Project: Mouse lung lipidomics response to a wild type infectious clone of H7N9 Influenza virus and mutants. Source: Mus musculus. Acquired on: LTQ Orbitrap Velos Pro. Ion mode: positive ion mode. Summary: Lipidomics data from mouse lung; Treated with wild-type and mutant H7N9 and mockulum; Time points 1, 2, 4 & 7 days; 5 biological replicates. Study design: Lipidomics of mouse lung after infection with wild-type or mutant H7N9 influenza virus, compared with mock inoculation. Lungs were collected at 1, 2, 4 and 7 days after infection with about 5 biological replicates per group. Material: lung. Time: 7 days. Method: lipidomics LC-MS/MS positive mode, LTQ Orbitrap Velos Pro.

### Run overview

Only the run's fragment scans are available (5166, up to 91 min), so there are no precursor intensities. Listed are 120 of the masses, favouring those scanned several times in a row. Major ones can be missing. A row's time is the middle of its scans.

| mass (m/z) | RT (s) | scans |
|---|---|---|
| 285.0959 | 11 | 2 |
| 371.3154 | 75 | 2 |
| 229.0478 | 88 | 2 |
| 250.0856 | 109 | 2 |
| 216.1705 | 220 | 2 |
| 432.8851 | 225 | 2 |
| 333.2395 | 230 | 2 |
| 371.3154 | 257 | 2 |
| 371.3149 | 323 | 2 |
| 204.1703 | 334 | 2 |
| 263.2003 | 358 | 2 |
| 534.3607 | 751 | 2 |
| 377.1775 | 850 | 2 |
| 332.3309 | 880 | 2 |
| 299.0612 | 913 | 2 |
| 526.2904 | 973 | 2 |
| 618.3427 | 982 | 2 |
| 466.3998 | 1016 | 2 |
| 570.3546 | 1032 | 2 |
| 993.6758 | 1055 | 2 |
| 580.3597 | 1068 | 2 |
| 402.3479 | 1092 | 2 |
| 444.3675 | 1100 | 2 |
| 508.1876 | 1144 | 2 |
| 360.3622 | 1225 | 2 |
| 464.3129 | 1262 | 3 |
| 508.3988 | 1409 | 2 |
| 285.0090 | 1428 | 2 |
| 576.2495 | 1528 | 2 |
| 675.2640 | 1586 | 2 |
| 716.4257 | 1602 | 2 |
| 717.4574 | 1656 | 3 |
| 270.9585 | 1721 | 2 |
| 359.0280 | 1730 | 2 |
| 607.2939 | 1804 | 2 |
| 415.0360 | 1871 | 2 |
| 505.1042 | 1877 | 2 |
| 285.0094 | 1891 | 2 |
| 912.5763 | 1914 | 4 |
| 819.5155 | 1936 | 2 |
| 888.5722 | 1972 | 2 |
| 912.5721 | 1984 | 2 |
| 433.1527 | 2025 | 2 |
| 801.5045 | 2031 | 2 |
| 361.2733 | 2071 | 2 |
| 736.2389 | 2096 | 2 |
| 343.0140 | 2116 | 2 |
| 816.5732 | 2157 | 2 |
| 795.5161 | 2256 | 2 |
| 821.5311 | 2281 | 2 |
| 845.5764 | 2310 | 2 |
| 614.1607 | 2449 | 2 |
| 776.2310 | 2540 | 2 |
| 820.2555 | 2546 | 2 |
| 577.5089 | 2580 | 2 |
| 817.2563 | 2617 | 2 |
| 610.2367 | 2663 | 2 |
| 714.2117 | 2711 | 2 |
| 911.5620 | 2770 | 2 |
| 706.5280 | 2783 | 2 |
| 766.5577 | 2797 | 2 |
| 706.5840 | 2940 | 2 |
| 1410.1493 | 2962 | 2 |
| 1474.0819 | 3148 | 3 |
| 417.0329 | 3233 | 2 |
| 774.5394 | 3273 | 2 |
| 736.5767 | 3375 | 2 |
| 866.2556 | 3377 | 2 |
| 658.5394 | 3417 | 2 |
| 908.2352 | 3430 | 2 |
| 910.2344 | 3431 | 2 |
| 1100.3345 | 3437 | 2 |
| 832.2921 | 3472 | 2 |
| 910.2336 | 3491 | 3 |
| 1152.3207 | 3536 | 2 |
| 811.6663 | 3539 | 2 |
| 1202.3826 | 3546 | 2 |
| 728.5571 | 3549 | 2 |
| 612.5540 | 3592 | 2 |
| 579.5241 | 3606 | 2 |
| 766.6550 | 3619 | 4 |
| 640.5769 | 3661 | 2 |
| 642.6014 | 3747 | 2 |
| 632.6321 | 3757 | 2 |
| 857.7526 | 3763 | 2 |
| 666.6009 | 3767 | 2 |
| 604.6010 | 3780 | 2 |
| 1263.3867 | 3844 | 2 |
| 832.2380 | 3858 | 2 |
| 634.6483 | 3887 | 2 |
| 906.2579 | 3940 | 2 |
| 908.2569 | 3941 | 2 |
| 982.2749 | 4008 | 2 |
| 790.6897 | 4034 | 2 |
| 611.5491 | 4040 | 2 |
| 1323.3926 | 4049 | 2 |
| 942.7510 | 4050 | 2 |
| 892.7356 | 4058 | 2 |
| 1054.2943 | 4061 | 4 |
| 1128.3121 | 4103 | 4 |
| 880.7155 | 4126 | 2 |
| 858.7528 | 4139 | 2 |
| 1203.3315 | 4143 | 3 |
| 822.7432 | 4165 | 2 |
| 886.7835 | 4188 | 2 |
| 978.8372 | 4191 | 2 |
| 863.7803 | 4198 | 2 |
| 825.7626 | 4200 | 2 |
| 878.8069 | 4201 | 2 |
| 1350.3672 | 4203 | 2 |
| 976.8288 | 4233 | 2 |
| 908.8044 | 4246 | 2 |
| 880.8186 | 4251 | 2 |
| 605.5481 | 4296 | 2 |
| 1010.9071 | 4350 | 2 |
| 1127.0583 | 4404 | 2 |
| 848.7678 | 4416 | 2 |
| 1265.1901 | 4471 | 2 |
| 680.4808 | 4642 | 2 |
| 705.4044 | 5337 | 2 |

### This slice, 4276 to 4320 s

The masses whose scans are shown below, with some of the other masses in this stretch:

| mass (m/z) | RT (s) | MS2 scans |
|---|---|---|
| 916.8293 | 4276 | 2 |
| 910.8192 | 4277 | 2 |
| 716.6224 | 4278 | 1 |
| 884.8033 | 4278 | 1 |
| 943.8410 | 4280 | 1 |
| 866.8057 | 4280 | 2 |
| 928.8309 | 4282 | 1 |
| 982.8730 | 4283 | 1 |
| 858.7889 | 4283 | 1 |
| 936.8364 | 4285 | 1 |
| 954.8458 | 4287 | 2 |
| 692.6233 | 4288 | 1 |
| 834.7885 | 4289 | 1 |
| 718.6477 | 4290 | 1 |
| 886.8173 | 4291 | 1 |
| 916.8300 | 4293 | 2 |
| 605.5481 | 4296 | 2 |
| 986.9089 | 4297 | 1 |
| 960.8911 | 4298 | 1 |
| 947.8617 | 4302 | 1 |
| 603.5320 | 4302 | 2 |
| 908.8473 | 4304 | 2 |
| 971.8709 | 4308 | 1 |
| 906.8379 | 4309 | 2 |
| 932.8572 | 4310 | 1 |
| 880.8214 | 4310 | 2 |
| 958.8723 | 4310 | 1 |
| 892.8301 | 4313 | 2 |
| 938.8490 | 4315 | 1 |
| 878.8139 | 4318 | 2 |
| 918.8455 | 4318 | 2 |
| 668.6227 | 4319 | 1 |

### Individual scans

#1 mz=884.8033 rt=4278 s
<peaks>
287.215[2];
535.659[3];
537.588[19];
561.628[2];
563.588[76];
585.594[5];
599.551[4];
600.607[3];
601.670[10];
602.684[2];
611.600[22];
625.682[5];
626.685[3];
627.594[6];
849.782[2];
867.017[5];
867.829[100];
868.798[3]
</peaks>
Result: Best ion formula, uncertain: C57H106NO5+. A better scan would help confirm this.

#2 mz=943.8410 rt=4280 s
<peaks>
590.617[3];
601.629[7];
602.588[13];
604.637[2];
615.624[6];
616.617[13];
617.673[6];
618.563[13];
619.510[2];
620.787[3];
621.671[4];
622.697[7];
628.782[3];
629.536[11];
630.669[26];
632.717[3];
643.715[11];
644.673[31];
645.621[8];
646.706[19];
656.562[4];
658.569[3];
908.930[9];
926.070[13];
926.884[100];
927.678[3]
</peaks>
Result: Composition C59H111N2O6+; not identified further. This ion alone may not settle the call.

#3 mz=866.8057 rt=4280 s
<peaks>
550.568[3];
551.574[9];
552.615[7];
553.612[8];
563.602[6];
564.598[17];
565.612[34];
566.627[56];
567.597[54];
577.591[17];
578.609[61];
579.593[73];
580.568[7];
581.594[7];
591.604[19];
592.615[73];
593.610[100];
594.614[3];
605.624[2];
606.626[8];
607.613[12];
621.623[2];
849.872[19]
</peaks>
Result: Best ion formula, uncertain: C54H106NO6+. What was isolated is the M+2 isotope of that ion. (p = 0.75)

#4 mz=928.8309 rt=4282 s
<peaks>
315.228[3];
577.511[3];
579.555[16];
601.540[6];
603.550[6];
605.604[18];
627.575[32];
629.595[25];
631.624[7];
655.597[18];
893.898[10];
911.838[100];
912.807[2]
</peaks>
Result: Best ion formula, uncertain: C59H110NO6+.

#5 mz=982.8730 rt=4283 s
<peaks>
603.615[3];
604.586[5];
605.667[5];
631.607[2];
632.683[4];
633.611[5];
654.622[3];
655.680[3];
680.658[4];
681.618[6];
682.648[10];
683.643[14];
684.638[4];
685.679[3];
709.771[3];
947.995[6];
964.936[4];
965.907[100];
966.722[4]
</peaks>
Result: Best ion formula, uncertain: C63H116NO6+. A better scan would help confirm this. Much of the strong signal is not assigned to this ion.

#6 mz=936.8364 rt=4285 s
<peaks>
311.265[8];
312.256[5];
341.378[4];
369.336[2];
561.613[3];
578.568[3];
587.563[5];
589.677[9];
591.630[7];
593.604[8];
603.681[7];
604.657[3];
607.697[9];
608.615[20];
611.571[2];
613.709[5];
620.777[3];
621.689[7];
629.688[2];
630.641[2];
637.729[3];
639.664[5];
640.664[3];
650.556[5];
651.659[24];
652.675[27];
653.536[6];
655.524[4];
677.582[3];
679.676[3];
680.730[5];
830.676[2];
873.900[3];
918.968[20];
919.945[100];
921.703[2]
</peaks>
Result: Best ion formula, uncertain: C61H110NO5+. This ion alone may not settle the call.

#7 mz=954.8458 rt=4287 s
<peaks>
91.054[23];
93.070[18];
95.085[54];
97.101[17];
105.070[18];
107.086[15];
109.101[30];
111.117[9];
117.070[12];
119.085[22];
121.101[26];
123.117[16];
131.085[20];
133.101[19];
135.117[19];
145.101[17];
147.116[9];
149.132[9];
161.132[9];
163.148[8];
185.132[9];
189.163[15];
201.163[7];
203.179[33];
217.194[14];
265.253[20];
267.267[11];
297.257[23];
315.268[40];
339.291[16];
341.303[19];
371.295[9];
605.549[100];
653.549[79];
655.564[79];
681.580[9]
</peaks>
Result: Lipid: TG 58:5 (C61H108O6, [M+NH4]+). Sum composition; the individual chains are not resolved.
Assigned peaks: 91.054 C7H7+; 93.070 C7H9+; 95.085 C7H11+; 97.101 C7H13+; 105.070 C8H9+; 107.086 C8H11+; 109.101 C8H13+; 111.117 C8H15+; 117.070 C9H9+; 119.085 C9H11+; 121.101 C9H13+; 123.117 C9H15+; 131.085 C10H11+; 133.101 C10H13+; 135.117 C10H15+; 145.101 C11H13+; 147.116 C11H15+; 149.132 C11H17+; 161.132 C12H17+; 163.148 C12H19+; 185.132 C14H17+; 189.163 C14H21+; 201.163 C15H21+; 203.179 C15H23+; 217.194 C16H25+; 265.253 C18H33O+; 267.267 C18H35O+; 297.257 C22H33+; 315.268 C22H35O+; 339.291 C21H39O3+; 371.295 C25H39O2+; 605.549 C39H73O4+; 653.549 C43H73O4+; 655.564 C43H75O4+; 681.580 C45H77O4+

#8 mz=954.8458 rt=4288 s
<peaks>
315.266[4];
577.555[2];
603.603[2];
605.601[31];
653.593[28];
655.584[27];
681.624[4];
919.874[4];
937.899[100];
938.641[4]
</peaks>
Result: Best ion formula, uncertain: C61H112NO6+. Much of the strong signal is not assigned to this ion.

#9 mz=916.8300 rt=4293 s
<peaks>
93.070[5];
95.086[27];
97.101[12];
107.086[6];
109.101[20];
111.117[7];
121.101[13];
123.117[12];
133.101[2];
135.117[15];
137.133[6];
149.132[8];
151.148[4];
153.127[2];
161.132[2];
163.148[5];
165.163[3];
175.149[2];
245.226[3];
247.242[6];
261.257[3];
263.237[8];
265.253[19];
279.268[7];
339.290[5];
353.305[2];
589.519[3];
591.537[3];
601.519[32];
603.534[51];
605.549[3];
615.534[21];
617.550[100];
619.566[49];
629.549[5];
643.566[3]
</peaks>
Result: triacylglycerol; TG 55:3; C58H106O6; [M+NH4]+.
Assigned peaks: 93.070 C7H9+; 95.086 C7H11+; 97.101 C7H13+; 107.086 C8H11+; 109.101 C8H13+; 111.117 C8H15+; 121.101 C9H13+; 123.117 C9H15+; 135.117 C10H15+; 137.133 C10H17+; 149.132 C11H17+; 163.148 C12H19+; 247.242 C18H31+; 263.237 C18H31O+; 265.253 C18H33O+; 279.268 C19H35O+; 339.290 C21H39O3+; 601.519 C39H69O4+; 603.534 C39H71O4+; 615.534 C40H71O4+; 617.550 C40H73O4+; 619.566 C40H75O4+; 629.549 C41H73O4+

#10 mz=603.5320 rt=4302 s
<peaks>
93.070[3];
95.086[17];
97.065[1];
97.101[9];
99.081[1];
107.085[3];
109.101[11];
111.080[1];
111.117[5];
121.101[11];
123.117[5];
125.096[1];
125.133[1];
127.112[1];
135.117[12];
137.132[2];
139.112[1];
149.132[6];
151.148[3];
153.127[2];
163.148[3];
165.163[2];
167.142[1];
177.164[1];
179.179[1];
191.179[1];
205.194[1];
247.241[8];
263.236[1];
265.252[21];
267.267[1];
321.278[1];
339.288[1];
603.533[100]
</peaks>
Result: C39H71O4+; most likely C39H72O5 as [M+H-H2O]+. No structure assigned. (p = 0.96).
Assigned peaks: 93.070 C7H9+; 95.086 C7H11+; 97.101 C7H13+; 107.085 C8H11+; 109.101 C8H13+; 111.080 C7H11O+; 111.117 C8H15+; 121.101 C9H13+; 123.117 C9H15+; 125.133 C9H17+; 135.117 C10H15+; 137.132 C10H17+; 139.112 C9H15O+; 149.132 C11H17+; 151.148 C11H19+; 153.127 C10H17O+; 163.148 C12H19+; 165.163 C12H21+; 247.241 C18H31+; 263.236 C18H31O+; 265.252 C18H33O+; 603.533 C39H71O4+ precursor

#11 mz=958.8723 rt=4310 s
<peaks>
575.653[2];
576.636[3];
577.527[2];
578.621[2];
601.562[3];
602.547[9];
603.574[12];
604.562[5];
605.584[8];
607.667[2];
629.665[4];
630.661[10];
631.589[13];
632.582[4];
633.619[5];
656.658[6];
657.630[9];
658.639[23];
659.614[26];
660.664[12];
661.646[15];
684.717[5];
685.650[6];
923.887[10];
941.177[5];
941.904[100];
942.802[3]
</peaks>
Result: Best ion formula, uncertain: C61H116NO6+. A better scan would help confirm this. Much of the strong signal is not assigned to this ion.

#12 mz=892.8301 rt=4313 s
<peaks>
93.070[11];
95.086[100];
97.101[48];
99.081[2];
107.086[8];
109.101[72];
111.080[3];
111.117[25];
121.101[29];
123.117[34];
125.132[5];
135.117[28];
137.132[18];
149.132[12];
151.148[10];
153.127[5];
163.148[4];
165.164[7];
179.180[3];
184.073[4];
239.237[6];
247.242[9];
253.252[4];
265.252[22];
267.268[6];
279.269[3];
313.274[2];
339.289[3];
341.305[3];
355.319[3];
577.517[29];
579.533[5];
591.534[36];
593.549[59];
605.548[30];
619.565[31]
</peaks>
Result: Lipid: TG 53:1 (C56H106O6, [M+NH4]+). Sum composition; the individual chains are not resolved.
Assigned peaks: 93.070 C7H9+; 95.086 C7H11+; 97.101 C7H13+; 107.086 C8H11+; 109.101 C8H13+; 111.117 C8H15+; 121.101 C9H13+; 123.117 C9H15+; 125.132 C9H17+; 135.117 C10H15+; 137.132 C10H17+; 149.132 C11H17+; 151.148 C11H19+; 153.127 C10H17O+; 163.148 C12H19+; 165.164 C12H21+; 239.237 C16H31O+; 247.242 C18H31+; 265.252 C18H33O+; 267.268 C18H35O+; 577.517 C37H69O4+; 579.533 C37H71O4+; 591.534 C38H71O4+; 593.549 C38H73O4+; 605.548 C39H73O4+; 619.565 C40H75O4+

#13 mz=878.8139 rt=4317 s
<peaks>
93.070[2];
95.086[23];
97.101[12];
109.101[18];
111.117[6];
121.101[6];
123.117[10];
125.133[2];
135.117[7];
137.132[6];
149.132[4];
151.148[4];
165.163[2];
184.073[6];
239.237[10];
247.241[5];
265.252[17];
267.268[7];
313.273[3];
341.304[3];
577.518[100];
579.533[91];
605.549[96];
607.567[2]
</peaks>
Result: Lipid: TG 52:1 (C55H104O6, [M+NH4]+). Only the total of carbons and double bonds is known.
Assigned peaks: 95.086 C7H11+; 97.101 C7H13+; 109.101 C8H13+; 111.117 C8H15+; 121.101 C9H13+; 123.117 C9H15+; 135.117 C10H15+; 137.132 C10H17+; 149.132 C11H17+; 239.237 C16H31O+; 247.241 C18H31+; 265.252 C18H33O+; 267.268 C18H35O+; 577.518 C37H69O4+; 579.533 C37H71O4+; 605.549 C39H73O4+

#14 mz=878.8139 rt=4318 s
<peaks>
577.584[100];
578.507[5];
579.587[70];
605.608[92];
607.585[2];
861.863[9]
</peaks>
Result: Composition C55H108NO6+; not identified further. A better scan would help confirm this.

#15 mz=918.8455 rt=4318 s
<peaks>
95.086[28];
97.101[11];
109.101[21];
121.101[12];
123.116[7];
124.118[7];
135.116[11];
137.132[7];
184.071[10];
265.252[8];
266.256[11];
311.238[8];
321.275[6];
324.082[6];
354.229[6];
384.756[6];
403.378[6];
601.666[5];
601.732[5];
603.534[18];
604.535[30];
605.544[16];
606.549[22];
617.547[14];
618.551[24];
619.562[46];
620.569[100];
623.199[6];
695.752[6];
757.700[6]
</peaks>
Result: Lipid: TG 55:2 (C58H108O6, [M+NH4]+).
Assigned peaks: 95.086 C7H11+; 97.101 C7H13+; 109.101 C8H13+; 121.101 C9H13+; 123.116 C9H15+; 135.116 C10H15+; 137.132 C10H17+; 265.252 C18H33O+; 311.238 C22H31O+; 354.229 C19H32NO5+; 403.378 C24H51O4+; 601.666 C43H85+; 603.534 C39H71O4+

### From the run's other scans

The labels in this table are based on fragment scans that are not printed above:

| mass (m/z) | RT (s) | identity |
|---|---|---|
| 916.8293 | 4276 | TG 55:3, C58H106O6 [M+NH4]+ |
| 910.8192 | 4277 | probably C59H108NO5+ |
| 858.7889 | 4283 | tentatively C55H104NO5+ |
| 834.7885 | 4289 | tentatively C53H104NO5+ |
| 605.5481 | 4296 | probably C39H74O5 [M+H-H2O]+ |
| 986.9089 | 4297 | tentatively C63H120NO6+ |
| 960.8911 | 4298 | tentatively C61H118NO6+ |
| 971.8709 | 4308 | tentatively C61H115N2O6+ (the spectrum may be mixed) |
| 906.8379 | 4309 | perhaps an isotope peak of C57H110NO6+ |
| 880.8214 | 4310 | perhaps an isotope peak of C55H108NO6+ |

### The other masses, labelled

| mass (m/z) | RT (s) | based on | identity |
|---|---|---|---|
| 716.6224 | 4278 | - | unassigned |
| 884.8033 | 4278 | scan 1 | tentatively C57H106NO5+ |
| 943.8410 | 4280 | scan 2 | probably C59H111N2O6+ |
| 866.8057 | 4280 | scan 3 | perhaps an isotope peak of C54H106NO6+ |
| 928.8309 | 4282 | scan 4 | tentatively C59H110NO6+ |
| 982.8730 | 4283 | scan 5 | tentatively C63H116NO6+ (the spectrum may be mixed) |
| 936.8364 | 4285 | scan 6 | tentatively C61H110NO5+ |
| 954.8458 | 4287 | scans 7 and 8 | TG 58:5, C61H108O6 [M+NH4]+ |
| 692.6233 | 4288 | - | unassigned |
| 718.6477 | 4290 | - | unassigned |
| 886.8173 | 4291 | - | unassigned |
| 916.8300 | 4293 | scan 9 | TG 55:3, C58H106O6 [M+NH4]+ |
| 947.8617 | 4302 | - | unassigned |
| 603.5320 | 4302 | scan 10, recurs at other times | probably C39H72O5 [M+H-H2O]+ (perhaps background, or a peak's tail) |
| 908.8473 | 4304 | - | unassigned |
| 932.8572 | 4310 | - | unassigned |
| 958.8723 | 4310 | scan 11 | tentatively C61H116NO6+ (the spectrum may be mixed) |
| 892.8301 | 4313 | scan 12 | TG 53:1, C56H106O6 [M+NH4]+ |
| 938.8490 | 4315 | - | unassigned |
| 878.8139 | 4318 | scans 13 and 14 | TG 52:1, C55H104O6 [M+NH4]+ |
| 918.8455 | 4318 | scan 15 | TG 55:2, C58H108O6 [M+NH4]+ |
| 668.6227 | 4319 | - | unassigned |